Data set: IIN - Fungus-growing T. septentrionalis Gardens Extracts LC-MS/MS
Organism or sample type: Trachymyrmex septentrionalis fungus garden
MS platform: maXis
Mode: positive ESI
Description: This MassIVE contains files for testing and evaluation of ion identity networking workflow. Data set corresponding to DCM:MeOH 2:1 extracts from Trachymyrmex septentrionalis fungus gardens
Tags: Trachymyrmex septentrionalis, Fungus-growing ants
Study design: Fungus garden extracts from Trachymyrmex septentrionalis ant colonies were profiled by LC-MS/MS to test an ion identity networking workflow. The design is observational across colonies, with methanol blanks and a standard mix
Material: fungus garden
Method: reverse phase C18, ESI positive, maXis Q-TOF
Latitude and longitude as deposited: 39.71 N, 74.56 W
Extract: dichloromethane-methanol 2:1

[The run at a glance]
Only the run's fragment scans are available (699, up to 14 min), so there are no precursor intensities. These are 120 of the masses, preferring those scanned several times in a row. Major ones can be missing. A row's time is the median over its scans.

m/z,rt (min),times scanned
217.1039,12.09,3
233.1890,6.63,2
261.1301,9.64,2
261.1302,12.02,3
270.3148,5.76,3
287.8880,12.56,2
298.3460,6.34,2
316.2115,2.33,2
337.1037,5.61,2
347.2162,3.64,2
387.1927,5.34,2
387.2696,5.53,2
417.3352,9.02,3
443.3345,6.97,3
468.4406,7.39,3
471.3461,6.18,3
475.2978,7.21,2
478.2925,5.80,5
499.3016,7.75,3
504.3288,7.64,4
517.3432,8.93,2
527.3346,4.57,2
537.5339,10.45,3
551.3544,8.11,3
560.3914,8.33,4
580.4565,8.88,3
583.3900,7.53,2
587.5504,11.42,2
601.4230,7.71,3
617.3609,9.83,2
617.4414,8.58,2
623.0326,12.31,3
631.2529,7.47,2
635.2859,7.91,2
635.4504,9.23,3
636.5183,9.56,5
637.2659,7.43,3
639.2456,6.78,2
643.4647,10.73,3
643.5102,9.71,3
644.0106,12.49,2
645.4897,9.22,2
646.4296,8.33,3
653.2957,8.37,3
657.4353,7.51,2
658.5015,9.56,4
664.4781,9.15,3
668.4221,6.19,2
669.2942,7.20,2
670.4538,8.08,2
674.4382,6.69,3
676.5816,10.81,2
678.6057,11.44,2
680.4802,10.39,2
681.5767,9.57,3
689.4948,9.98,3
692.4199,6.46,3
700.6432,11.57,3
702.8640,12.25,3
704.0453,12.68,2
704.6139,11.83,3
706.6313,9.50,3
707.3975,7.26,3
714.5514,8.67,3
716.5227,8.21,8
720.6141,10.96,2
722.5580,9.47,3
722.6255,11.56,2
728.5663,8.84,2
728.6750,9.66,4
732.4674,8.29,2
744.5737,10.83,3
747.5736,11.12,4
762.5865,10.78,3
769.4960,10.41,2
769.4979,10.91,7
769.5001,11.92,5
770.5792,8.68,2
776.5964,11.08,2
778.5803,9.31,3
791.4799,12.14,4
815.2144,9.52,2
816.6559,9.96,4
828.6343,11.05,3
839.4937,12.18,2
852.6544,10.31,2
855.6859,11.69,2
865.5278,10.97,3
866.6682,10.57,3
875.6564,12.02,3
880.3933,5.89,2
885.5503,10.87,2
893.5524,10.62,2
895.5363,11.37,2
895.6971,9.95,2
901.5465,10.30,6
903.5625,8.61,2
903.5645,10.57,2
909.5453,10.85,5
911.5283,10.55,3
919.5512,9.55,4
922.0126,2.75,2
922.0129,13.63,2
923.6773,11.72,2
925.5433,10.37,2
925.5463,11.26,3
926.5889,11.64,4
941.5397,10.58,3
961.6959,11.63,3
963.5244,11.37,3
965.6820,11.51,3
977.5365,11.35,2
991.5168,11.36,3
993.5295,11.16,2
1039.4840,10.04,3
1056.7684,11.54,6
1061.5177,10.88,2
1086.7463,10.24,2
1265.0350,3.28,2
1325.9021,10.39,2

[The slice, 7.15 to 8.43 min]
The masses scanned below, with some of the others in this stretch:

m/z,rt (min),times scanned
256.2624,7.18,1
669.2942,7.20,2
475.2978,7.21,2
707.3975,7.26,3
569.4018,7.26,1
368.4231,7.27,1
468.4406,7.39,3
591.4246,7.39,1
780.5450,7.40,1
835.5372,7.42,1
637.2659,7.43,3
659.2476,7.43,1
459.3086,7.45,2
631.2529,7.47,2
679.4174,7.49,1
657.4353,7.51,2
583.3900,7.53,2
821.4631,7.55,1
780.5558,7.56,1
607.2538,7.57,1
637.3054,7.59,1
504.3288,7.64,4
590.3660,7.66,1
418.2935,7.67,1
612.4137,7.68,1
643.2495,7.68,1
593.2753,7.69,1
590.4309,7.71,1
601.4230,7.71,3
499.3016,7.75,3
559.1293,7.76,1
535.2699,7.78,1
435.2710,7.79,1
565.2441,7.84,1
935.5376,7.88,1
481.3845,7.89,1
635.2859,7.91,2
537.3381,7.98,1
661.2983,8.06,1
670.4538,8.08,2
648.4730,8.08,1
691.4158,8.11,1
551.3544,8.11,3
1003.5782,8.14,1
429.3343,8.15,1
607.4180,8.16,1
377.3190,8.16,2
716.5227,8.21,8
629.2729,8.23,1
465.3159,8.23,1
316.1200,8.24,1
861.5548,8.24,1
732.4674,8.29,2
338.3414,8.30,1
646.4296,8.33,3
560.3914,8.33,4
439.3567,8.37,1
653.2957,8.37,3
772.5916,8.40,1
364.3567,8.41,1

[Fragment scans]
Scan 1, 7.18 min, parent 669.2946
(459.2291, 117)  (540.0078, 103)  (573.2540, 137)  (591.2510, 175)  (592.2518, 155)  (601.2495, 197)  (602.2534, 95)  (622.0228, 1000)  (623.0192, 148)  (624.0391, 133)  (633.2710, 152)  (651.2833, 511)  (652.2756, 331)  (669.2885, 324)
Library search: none. No formula scored well. Neutral losses: H2O to 651.2833, 2 H2O to 633.2710, C6H6 to 591.2510.

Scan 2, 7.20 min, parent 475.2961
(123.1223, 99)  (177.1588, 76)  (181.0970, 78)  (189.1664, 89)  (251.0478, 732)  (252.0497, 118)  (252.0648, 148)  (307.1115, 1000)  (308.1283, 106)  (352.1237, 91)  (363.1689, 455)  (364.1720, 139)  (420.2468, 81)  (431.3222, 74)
C28H44O4P+; most likely C28H43O4P as [M+H]+. No structure assigned. Class: Organic phosphoric acids and derivatives. This scan alone may not settle the call.
Assigned peaks:
  307.1115 = C16H20O4P+
  363.1689 = C20H28O4P+

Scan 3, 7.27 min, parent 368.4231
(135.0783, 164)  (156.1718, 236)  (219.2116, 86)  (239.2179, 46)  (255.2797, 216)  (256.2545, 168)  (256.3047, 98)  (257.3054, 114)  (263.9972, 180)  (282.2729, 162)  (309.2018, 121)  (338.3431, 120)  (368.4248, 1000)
Ion formula probably C25H54N+.

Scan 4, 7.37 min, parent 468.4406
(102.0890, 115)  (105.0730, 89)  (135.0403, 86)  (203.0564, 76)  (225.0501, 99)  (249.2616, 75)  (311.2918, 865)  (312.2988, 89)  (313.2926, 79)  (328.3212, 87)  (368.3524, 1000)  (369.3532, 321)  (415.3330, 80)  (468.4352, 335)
Ion formula probably C29H58NO3+. This scan alone may not settle the call.
Assigned peaks:
  311.2918 = C20H39O2+
  328.3212 = C20H42NO2+
  368.3524 = C23H46NO2+
  468.4352 = precursor

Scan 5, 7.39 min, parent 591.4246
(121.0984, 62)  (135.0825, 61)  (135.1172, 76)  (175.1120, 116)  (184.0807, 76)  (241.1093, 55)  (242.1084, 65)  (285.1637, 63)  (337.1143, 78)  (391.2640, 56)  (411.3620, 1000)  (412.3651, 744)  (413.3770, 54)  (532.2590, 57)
Ion formula probably C35H59O7+.
Assigned peaks:
  135.1172 = C10H15+
  175.1120 = C12H15O+
  285.1637 = C22H21+
  411.3620 = C29H47O+
  413.3770 = C29H49O+

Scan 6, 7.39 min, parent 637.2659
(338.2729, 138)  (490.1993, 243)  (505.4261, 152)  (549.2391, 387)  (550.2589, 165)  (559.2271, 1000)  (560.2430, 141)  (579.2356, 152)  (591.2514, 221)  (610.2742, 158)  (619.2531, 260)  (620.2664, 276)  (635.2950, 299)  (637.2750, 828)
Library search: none. Formula candidates: C36H37N4O7+ 0.11. Neutral losses: H2O to 619.2531.

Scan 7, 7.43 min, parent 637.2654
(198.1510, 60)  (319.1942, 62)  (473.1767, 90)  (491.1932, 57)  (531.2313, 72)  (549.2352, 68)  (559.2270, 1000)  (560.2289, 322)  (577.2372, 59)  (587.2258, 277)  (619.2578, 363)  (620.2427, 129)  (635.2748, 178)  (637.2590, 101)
Ion formula probably C36H37N4O7+.
Assigned peaks:
  319.1942 = C20H23N4+
  531.2313 = C34H31N2O4+
  559.2270 = C35H31N2O5+ loss of CH6N2O2
  577.2372 = C35H33N2O6+ loss of CH4N2O
  587.2258 = C35H31N4O5+
  619.2578 = C36H35N4O6+ loss of H2O
  620.2427 = C36H34N3O7+ loss of NH3
  637.2590 = precursor

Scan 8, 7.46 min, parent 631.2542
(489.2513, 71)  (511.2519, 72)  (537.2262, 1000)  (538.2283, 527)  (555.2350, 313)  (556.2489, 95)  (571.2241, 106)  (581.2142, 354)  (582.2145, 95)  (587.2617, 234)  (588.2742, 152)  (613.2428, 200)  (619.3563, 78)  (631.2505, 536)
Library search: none. Formula candidates: C37H35N4O6+ 0.18. Neutral losses: H2O to 613.2428, CO2 to 587.2617.

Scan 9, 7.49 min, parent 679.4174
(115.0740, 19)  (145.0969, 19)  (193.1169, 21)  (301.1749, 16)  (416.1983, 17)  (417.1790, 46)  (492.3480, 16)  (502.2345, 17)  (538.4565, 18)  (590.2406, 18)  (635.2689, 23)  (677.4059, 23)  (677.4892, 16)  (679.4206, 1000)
Composition C39H60NaO8+; not identified further. Another ion of the same compound would help confirm this.

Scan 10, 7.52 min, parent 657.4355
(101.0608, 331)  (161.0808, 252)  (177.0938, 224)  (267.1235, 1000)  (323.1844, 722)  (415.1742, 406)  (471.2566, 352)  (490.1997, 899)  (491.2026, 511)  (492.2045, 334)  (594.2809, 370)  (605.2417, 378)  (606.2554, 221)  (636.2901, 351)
Composition C39H61O8+; not identified further. This scan alone may not settle the call. Some main peaks are unassigned, so the spectrum may be mixed.

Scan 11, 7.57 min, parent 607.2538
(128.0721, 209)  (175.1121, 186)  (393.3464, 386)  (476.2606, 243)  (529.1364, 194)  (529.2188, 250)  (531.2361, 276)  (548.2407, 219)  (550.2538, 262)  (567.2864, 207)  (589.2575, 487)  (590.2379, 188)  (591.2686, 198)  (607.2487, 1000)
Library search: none. No formula scored well.

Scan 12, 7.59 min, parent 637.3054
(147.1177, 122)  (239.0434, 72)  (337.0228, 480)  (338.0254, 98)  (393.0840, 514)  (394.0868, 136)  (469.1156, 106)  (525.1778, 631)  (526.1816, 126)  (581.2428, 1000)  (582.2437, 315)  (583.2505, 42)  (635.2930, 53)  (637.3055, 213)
Ion formula probably C33H51O8P2+.
Assigned peaks:
  147.1177 = C11H15+
  239.0434 = C4H17O7P2+
  393.0840 = C15H23O8P2+
  469.1156 = C21H27O8P2+
  525.1778 = C25H35O8P2+
  581.2428 = C29H43O8P2+ loss of C4H8
  637.3055 = precursor

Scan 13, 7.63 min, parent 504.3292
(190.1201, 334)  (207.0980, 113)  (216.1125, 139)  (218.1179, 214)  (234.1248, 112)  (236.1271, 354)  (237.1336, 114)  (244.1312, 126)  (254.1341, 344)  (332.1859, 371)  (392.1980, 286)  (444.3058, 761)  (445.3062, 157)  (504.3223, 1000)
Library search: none. No formula scored well. Neutral losses: C2H4O2 to 444.3058.

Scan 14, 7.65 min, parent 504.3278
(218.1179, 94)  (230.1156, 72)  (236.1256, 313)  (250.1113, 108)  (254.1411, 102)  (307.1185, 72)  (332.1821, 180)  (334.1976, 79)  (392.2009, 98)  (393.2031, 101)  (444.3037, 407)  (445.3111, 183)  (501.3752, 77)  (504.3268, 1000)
Composition C27H47NNaO6+; not identified further. This scan alone may not settle the call.

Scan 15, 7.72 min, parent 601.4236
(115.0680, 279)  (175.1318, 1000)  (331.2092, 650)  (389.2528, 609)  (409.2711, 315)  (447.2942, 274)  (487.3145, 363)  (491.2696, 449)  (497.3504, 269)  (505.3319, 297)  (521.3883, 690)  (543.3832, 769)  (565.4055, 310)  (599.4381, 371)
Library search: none. No formula scored well. Neutral losses: 2 H2O to 565.4055.

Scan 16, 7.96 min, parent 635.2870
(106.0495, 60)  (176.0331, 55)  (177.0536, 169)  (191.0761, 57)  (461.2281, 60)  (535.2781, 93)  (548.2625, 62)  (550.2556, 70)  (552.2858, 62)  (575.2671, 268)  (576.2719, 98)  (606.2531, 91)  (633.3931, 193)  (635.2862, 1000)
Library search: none. No formula scored well. Neutral losses: C2H4O2 to 575.2671. Fragments with one fitting formula: 106.0495 C3H8NO3+.

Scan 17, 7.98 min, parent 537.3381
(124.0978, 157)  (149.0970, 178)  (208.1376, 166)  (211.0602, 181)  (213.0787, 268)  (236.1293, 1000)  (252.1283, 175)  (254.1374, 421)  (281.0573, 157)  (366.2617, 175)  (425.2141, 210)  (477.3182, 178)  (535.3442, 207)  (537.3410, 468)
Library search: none. No formula scored well. Neutral losses: C2H4O2 to 477.3182. Fragments with one fitting formula: 149.0970 C10H13O+.

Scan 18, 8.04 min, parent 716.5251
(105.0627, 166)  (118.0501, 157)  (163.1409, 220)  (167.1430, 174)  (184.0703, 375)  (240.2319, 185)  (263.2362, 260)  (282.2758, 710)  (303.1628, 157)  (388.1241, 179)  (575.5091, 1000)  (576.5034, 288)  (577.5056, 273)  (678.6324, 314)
Ion formula probably C39H75NO8P+.

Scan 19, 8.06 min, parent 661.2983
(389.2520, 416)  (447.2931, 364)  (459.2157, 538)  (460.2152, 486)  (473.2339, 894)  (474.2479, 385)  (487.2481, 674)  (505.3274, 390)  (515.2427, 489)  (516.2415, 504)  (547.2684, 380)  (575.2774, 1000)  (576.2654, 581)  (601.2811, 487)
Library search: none. No formula scored well. Neutral losses: C2H4O2 to 601.2811, C6H10O4 to 515.2427.

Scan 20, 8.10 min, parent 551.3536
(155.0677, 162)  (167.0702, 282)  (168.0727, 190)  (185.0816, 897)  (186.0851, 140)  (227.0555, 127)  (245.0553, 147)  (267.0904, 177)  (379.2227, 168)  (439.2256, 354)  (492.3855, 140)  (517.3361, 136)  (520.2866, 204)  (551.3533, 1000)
Ion formula probably C29H52NaO8+. This scan alone may not settle the call.

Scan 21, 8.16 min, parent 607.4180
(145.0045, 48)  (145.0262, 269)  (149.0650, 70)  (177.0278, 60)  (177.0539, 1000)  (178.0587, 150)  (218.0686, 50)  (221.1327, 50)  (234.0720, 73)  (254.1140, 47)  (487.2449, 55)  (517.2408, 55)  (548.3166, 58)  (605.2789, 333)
Ion formula probably C35H59O8+.
Assigned peaks:
  177.0539 = C10H9O3+
  221.1327 = C17H17+

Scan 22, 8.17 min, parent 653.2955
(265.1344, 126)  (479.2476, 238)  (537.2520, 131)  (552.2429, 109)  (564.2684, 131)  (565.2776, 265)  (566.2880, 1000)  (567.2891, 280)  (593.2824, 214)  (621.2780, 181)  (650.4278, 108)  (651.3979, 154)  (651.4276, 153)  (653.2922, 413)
Ion formula probably C37H41N4O7+. Class: Tetrapyrroles and derivatives.
Assigned peaks:
  265.1344 = C17H17N2O+
  537.2520 = C32H33N4O4+
  564.2684 = C31H38N3O7+ loss of C6H3N
  653.2922 = precursor

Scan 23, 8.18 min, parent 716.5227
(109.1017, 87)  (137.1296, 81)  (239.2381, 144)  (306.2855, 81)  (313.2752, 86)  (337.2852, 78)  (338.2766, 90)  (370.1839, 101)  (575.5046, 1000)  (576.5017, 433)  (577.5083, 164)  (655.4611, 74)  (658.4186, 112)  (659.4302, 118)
Lipid: PE 34:2 (C39H74NO8P, [M+H]+). Sum composition; the individual chains are not resolved.
Assigned peaks:
  109.1017 = C8H13+
  239.2381 = C16H31O+
  313.2752 = C19H37O3+
  337.2852 = C18H42O3P+
  575.5046 = C37H67O4+

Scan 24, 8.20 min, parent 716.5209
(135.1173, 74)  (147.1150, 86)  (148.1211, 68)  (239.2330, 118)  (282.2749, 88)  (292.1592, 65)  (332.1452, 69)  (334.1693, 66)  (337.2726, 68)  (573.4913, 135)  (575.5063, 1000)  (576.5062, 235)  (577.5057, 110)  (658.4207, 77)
Lipid: PE 34:2 (C39H74NO8P, [M+H]+).
Assigned peaks:
  135.1173 = C10H15+
  337.2726 = C21H37O3+
  573.4913 = C37H65O4+
  575.5063 = C37H67O4+
  576.5062 = C33H71NO4P+

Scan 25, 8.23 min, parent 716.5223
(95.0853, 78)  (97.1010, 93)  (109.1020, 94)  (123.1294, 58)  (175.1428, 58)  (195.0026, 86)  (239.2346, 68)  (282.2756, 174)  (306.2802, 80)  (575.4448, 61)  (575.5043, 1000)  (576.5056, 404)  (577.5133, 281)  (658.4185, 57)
Lipid: PE 34:2 (C39H74NO8P, [M+H]+). Only the total of carbons and double bonds is known.
Assigned peaks:
  95.0853 = C7H11+
  97.1010 = C7H13+
  109.1020 = C8H13+
  306.2802 = C20H36NO+
  575.4448 = C32H64O6P+
  575.5043 = C37H67O4+

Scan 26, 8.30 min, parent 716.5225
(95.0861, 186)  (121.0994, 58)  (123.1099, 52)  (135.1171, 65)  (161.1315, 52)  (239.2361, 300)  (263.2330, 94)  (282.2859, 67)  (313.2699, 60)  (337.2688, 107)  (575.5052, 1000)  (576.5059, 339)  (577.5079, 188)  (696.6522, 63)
Level 3: PE 34:2 | C39H74NO8P | [M+H]+. Sum composition; the individual chains are not resolved.
Assigned peaks:
  95.0861 = C7H11+
  135.1171 = C10H15+
  161.1315 = C12H17+
  239.2361 = C16H31O+
  575.5052 = C37H67O4+

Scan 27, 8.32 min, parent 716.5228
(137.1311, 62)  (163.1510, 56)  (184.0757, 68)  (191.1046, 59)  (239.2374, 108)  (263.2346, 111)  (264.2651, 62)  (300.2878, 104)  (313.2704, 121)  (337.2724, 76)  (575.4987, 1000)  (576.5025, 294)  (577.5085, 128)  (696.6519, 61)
Composition C39H75NO8P+; not identified further. Class: Glycerophospholipids.
Assigned peaks:
  137.1311 = C10H17+
  184.0757 = C12H10NO+
  239.2374 = C16H31O+
  263.2346 = C18H31O+
  300.2878 = C18H38NO2+
  337.2724 = C21H37O3+

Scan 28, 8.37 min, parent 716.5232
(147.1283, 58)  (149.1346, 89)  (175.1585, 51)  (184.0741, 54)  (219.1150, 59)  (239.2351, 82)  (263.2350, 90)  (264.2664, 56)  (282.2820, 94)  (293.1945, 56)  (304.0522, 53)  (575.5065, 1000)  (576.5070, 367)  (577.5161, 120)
Composition C39H75NO8P+; not identified further.
Assigned peaks:
  239.2351 = C16H31O+
  263.2350 = C18H31O+
  264.2664 = C18H34N+
  575.5065 = C37H67O4+
  577.5161 = C37H69O4+

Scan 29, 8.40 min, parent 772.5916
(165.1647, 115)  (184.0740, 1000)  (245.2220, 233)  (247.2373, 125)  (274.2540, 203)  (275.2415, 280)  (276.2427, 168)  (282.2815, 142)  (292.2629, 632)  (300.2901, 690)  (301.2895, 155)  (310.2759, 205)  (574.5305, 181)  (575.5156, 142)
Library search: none. No formula scored well. Fragments with one fitting formula: 165.1647 C12H21+.

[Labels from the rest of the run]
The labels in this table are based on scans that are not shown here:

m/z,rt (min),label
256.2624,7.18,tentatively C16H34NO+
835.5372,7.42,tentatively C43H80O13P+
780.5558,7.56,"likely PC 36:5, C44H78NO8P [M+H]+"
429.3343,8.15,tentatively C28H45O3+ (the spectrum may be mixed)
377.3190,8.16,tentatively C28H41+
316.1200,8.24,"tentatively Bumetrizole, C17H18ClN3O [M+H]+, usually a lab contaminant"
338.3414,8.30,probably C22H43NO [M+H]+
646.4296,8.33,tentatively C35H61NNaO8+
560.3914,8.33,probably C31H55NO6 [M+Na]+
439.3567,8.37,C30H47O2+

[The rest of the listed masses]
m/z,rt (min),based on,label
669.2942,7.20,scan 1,unknown
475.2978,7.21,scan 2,probably C28H43O4P [M+H]+
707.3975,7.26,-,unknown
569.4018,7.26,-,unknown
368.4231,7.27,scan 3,tentatively C25H54N+
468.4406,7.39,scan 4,tentatively C29H58NO3+
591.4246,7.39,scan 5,tentatively C35H59O7+
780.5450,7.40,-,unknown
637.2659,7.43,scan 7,tentatively C36H37N4O7+
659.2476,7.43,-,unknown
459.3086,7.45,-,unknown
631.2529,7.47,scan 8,unknown
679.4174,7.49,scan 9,probably C39H60NaO8+
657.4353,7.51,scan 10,probably C39H61O8+ (the spectrum may be mixed)
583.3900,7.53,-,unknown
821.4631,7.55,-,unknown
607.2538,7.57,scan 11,unknown
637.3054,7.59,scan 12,tentatively C33H51O8P2+
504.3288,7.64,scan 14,probably C27H47NNaO6+
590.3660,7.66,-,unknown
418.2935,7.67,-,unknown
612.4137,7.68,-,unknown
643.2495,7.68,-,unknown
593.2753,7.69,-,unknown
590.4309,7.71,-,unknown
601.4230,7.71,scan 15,unknown
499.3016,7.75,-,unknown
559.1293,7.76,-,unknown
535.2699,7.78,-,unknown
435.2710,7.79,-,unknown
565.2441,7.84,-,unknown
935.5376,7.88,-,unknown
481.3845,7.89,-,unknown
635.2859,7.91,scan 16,unknown
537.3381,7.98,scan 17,unknown
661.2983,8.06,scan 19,unknown
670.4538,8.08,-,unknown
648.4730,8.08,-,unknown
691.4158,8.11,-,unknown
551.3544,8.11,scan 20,tentatively C29H52NaO8+
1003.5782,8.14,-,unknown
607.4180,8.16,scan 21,tentatively C35H59O8+
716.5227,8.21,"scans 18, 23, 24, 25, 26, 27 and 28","PE 34:2, C39H74NO8P [M+H]+"
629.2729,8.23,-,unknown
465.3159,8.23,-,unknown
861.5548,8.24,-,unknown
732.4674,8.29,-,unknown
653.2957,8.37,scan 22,tentatively C37H41N4O7+
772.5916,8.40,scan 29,unknown
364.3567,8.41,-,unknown